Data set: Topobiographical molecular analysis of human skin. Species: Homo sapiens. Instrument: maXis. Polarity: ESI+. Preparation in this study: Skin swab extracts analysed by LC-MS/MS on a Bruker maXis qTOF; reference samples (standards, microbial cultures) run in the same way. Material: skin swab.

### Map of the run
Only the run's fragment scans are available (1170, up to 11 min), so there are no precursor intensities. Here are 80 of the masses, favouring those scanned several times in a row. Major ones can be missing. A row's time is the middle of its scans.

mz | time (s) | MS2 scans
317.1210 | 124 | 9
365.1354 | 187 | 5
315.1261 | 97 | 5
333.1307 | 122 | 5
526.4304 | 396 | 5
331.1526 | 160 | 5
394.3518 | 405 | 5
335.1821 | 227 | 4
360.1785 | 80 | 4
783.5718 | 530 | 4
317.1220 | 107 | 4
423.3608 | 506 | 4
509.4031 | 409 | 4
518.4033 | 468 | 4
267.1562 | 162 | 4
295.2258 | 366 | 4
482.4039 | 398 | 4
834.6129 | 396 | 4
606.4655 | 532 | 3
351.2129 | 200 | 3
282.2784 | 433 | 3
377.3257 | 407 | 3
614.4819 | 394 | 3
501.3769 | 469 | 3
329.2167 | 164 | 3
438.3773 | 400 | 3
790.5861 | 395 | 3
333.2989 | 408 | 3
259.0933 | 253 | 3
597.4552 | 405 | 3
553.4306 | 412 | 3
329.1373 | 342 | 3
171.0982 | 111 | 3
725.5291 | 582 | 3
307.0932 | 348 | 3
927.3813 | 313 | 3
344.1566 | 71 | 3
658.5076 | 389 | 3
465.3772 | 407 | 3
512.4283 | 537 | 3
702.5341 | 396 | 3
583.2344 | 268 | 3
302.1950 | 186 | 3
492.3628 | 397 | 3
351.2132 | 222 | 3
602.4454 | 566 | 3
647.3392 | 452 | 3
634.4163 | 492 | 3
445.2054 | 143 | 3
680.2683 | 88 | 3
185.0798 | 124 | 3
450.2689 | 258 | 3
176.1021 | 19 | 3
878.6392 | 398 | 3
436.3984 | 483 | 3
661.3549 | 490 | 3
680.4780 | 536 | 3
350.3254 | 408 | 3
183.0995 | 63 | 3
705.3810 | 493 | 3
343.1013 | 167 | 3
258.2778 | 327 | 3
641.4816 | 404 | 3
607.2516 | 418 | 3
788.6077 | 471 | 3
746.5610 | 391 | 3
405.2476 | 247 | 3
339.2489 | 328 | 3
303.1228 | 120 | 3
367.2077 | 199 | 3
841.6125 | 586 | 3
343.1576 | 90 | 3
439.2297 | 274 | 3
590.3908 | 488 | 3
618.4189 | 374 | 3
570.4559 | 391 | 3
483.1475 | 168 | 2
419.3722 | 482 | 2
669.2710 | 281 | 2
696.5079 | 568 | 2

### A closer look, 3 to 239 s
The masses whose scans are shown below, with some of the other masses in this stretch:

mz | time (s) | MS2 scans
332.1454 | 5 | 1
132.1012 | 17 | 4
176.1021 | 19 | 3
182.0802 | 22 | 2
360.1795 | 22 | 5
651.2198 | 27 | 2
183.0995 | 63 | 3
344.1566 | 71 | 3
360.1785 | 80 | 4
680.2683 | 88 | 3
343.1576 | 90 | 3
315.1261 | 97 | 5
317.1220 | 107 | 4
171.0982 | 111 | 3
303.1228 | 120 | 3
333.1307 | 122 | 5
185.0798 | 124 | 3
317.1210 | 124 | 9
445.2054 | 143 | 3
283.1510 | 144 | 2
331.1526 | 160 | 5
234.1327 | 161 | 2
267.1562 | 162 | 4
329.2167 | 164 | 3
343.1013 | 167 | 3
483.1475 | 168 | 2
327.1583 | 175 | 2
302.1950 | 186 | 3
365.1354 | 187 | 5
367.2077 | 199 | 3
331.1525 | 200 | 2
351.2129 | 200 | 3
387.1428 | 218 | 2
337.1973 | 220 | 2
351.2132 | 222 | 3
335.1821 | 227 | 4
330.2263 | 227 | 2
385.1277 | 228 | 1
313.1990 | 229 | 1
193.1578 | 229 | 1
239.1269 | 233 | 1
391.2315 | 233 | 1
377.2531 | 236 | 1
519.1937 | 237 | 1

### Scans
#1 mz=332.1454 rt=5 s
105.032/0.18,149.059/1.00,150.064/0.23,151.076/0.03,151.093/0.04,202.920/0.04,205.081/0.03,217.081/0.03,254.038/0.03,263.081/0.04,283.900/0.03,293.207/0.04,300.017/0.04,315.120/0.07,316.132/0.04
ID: Tentatively Diethylene glycol dibenzoate, O=C(OCCOCCOC(=O)c1ccccc1)c1ccccc1 (C18H18O5, [M+NH4]+). Estimated probability 0.52. Class: Benzene and substituted derivatives.
Ranked candidates for C18H18O5 [M+NH4]+: Diethylene glycol dibenzoate, O=C(OCCOCCOC(=O)c1ccccc1)c1ccccc1: 0.52; none of these: 0.48

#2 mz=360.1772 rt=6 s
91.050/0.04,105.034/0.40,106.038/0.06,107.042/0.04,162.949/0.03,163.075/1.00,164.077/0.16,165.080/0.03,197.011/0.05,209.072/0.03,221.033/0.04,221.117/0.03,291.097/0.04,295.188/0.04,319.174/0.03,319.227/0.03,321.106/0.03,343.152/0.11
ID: Losses from the precursor: NH3 to 343.152. Likely Di(propylene glycol) dibenzoate, CC(COCC(C)OC(=O)c1ccccc1)OC(=O)c1ccccc1 or a close isomer (C20H22O5, [M+NH4]+). Estimated probability 0.80. Class: Benzene and substituted derivatives.
Ranked candidates for C20H22O5 [M+NH4]+: Di(propylene glycol) dibenzoate, CC(COCC(C)OC(=O)c1ccccc1)OC(=O)c1ccccc1: 0.30; 2-(2-benzoyloxypropoxy)propyl benzoate, CC(COC(=O)c1ccccc1)OCC(C)OC(=O)c1ccccc1: 0.14; 2-(1-benzoyloxypropan-2-yloxy)propyl benzoate, CC(COC(=O)c1ccccc1)OC(C)COC(=O)c1ccccc1: 0.06; 3-(3-benzoyloxypropoxy)propyl benzoate, O=C(OCCCOCCCOC(=O)c1ccccc1)c1ccccc1: 0.04; none of these: 0.46

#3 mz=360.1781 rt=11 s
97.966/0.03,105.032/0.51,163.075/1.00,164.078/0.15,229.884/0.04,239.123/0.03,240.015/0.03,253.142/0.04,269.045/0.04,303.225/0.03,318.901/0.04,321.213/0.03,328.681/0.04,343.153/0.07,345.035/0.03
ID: Tentative composition C20H26NO5+. This scan alone may not settle the call. Estimated probability 0.75.
Ranked candidates for C20H22O5 [M+NH4]+: Di(propylene glycol) dibenzoate, CC(COCC(C)OC(=O)c1ccccc1)OC(=O)c1ccccc1: 0.21; 2-(2-benzoyloxypropoxy)propyl benzoate, CC(COC(=O)c1ccccc1)OCC(C)OC(=O)c1ccccc1: 0.07; 2-(1-benzoyloxypropan-2-yloxy)propyl benzoate, CC(COC(=O)c1ccccc1)OC(C)COC(=O)c1ccccc1: 0.06; 3-(3-benzoyloxypropoxy)propyl benzoate, O=C(OCCCOCCCOC(=O)c1ccccc1)c1ccccc1: 0.05; none of these: 0.61

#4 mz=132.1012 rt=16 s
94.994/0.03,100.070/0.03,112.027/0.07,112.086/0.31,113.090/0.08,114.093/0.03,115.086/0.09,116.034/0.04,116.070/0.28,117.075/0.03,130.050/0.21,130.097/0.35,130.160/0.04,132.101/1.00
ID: Tentative composition C6H14NO2+. This scan alone may not settle the call.

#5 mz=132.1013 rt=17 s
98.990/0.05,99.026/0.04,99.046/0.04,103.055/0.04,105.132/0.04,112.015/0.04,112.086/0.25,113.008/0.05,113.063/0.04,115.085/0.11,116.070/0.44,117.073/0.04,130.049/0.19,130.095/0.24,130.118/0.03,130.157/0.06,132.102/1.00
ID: Tentative composition C6H14NO2+. This scan alone may not settle the call.

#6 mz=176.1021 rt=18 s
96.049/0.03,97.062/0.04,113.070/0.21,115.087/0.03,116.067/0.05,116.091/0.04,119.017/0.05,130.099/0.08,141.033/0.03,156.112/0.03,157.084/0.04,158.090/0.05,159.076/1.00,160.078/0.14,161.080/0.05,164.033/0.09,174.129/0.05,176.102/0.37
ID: Losses from the precursor: NH3 to 159.076. Ion C6H14N3O3+, likely [M+H]+ of C6H13N3O3; structure open. This scan alone may not settle the call. Estimated probability 0.73.
Ranked candidates for C6H13N3O3 [M+H]+: Citrulline, NC(=O)NCCCC(N)C(=O)O: 0.07; 4-amino-N-(2-amino-2-oxoethoxy)butanamide, NCCCC(=O)NOCC(N)=O: 0.04; none of these: 0.89

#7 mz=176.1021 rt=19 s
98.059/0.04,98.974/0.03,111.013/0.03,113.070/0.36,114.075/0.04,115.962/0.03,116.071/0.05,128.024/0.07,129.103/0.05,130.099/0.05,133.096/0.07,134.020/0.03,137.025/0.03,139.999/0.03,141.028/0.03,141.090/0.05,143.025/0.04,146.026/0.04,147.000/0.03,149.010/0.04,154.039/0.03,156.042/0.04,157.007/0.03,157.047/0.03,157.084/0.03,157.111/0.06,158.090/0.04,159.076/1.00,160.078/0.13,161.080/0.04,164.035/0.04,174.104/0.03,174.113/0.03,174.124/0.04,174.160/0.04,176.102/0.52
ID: Losses from the precursor: NH3 to 159.076. Likely Citrulline, NC(=O)NCCCC(N)C(=O)O (C6H13N3O3, [M+H]+). Estimated probability 0.83.
Ranked candidates for C6H13N3O3 [M+H]+: Citrulline, NC(=O)NCCCC(N)C(=O)O: 0.83; none of these: 0.17

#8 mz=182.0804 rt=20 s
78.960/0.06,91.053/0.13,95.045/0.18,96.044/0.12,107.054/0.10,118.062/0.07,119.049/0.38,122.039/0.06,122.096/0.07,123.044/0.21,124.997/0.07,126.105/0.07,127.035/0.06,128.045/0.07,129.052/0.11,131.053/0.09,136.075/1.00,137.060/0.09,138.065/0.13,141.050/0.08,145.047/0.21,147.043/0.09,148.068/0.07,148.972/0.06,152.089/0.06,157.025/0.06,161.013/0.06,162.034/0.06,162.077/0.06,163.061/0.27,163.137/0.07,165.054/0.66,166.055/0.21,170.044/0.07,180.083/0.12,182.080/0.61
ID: Losses from the precursor: NH3 to 165.054, CH2O2 to 136.075. Ion C9H12NO3+, likely [M+H]+ of C9H11NO3; structure open. Estimated probability 0.75.
Ranked candidates for C9H11NO3 [M+H]+: Tyrosine, NC(Cc1ccc(O)cc1)C(=O)O: 0.34; 3-Hydroxyphenylalanine, NC(Cc1cccc(O)c1)C(=O)O: 0.05; o-Tyrosine, NC(Cc1ccccc1O)C(=O)O: 0.04; none of these: 0.57

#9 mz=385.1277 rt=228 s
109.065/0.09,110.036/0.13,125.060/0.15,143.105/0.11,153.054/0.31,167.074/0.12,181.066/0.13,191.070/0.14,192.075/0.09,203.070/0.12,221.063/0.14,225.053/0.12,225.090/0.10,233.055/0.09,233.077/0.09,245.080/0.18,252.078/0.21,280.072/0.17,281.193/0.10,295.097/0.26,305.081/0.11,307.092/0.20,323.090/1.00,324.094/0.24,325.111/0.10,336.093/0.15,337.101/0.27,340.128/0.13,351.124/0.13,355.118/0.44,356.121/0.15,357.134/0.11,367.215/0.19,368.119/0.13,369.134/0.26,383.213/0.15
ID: Losses from the precursor: CO to 357.134, CH2O to 355.118. Tentative composition C21H21O7+. Estimated probability 0.60.

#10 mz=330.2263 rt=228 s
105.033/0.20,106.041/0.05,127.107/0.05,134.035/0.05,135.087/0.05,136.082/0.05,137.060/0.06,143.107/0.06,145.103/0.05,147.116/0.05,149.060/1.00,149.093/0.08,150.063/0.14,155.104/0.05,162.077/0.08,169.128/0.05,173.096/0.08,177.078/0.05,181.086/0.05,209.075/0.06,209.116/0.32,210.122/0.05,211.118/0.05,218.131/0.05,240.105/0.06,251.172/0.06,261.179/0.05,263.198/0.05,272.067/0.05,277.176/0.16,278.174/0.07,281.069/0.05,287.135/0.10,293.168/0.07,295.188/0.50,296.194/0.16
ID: Losses from the precursor: H2O + NH3 to 295.188. Tentative composition C17H32NO5+. This scan alone may not settle the call. Estimated probability 0.73.

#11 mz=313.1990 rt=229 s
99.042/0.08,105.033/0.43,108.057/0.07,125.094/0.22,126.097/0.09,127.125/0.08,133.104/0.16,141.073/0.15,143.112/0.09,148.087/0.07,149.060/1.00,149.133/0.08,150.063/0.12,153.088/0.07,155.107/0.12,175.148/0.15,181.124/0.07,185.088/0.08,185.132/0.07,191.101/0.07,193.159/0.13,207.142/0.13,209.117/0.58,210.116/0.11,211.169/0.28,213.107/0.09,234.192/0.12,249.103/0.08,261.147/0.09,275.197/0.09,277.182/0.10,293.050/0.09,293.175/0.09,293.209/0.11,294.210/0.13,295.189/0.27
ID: Losses from the precursor: H2O to 295.189. Tentative composition C17H29O5+. This scan alone may not settle the call. Estimated probability 0.61.
Ranked candidates for C17H28O5 [M+H]+: Arteether, CCOC1OC2OC3(C)CCC4C(C)CCC(C1C)C24OO3: 0.31; none of these: 0.69

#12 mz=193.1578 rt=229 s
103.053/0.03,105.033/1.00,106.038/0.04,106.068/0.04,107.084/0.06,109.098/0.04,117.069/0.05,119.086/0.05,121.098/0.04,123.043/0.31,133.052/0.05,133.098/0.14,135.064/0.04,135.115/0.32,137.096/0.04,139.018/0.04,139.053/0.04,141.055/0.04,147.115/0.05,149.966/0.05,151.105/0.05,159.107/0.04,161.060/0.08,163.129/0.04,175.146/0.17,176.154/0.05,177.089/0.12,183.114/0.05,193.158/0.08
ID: Losses from the precursor: H2O to 175.146. Tentative composition C13H21O+. This scan alone may not settle the call.

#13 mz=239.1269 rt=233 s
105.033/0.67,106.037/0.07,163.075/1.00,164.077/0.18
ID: Ion C13H19O4+, likely [M+H]+ of C13H18O4; structure open. Estimated probability 0.99.

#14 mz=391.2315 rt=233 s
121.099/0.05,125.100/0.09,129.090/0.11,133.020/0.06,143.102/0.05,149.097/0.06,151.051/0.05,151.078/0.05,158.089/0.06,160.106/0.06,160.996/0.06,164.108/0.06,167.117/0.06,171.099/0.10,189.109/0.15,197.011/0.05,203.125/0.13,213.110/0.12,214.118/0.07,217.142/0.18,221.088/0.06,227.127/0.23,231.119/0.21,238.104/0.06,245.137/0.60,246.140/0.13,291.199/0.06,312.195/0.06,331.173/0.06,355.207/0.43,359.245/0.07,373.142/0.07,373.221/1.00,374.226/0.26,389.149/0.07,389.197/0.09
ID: Losses from the precursor: H2O to 373.221, 2 H2O to 355.207. Tentative composition C19H35O8+.

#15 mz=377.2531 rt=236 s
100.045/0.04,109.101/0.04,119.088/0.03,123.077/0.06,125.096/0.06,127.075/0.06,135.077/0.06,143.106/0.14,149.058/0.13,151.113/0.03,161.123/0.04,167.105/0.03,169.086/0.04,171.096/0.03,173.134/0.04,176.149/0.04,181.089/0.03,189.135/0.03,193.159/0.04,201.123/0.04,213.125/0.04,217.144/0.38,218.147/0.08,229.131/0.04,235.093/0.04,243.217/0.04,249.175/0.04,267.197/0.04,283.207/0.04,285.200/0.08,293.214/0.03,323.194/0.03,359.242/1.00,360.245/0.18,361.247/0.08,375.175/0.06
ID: Losses from the precursor: H2O to 359.242. Tentative composition C19H37O7+.

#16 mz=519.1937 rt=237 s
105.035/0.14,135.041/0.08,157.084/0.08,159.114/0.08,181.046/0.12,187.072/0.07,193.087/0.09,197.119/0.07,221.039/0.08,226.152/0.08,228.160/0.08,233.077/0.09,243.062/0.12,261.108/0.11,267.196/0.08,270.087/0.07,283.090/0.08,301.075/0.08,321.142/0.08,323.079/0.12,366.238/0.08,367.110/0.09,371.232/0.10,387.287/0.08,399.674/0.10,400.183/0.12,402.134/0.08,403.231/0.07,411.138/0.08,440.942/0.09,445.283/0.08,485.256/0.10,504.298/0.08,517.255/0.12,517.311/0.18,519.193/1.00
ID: Tentative composition C23H32N2NaO10+. This ion alone may not settle the call. Estimated probability 0.70.

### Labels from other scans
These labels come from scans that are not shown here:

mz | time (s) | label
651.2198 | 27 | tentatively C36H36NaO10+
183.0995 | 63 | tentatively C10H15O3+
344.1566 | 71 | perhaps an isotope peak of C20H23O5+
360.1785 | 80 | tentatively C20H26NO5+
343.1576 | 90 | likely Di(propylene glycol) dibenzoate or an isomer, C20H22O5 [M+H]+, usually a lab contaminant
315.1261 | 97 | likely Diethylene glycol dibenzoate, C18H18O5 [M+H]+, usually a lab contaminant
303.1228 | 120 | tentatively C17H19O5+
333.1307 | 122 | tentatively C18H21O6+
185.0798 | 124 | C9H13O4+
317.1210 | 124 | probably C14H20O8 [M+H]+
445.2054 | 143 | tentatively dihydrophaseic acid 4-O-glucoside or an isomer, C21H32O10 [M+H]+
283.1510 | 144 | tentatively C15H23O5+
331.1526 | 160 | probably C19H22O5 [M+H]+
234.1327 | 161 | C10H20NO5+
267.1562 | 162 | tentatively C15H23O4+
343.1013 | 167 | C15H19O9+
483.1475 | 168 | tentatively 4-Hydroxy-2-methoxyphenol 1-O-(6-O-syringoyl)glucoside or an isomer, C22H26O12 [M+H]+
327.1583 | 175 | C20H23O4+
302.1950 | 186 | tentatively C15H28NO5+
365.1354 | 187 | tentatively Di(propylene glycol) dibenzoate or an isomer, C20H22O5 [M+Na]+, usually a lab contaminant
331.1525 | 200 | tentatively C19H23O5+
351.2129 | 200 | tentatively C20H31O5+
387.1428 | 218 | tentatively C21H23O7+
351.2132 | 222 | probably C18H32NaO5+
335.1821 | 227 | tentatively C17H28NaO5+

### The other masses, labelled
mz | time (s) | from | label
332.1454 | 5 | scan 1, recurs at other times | tentatively Diethylene glycol dibenzoate, C18H18O5 [M+NH4]+, usually a lab contaminant (perhaps background, or a peak's tail)
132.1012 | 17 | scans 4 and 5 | tentatively C6H14NO2+
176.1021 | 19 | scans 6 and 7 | likely Citrulline, C6H13N3O3 [M+H]+
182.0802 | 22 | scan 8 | probably C9H11NO3 [M+H]+
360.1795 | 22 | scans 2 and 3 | likely Di(propylene glycol) dibenzoate or an isomer, C20H22O5 [M+NH4]+, usually a lab contaminant
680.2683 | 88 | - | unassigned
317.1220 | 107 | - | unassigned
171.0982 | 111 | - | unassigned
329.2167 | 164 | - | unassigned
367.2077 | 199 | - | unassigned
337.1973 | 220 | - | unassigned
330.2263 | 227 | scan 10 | tentatively C17H32NO5+
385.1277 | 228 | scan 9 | tentatively C21H21O7+
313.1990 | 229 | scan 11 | tentatively C17H29O5+
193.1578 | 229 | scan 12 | tentatively C13H21O+
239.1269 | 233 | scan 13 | probably C13H18O4 [M+H]+
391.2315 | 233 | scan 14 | tentatively C19H35O8+
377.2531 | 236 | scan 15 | tentatively C19H37O7+
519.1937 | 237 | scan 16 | tentatively C23H32N2NaO10+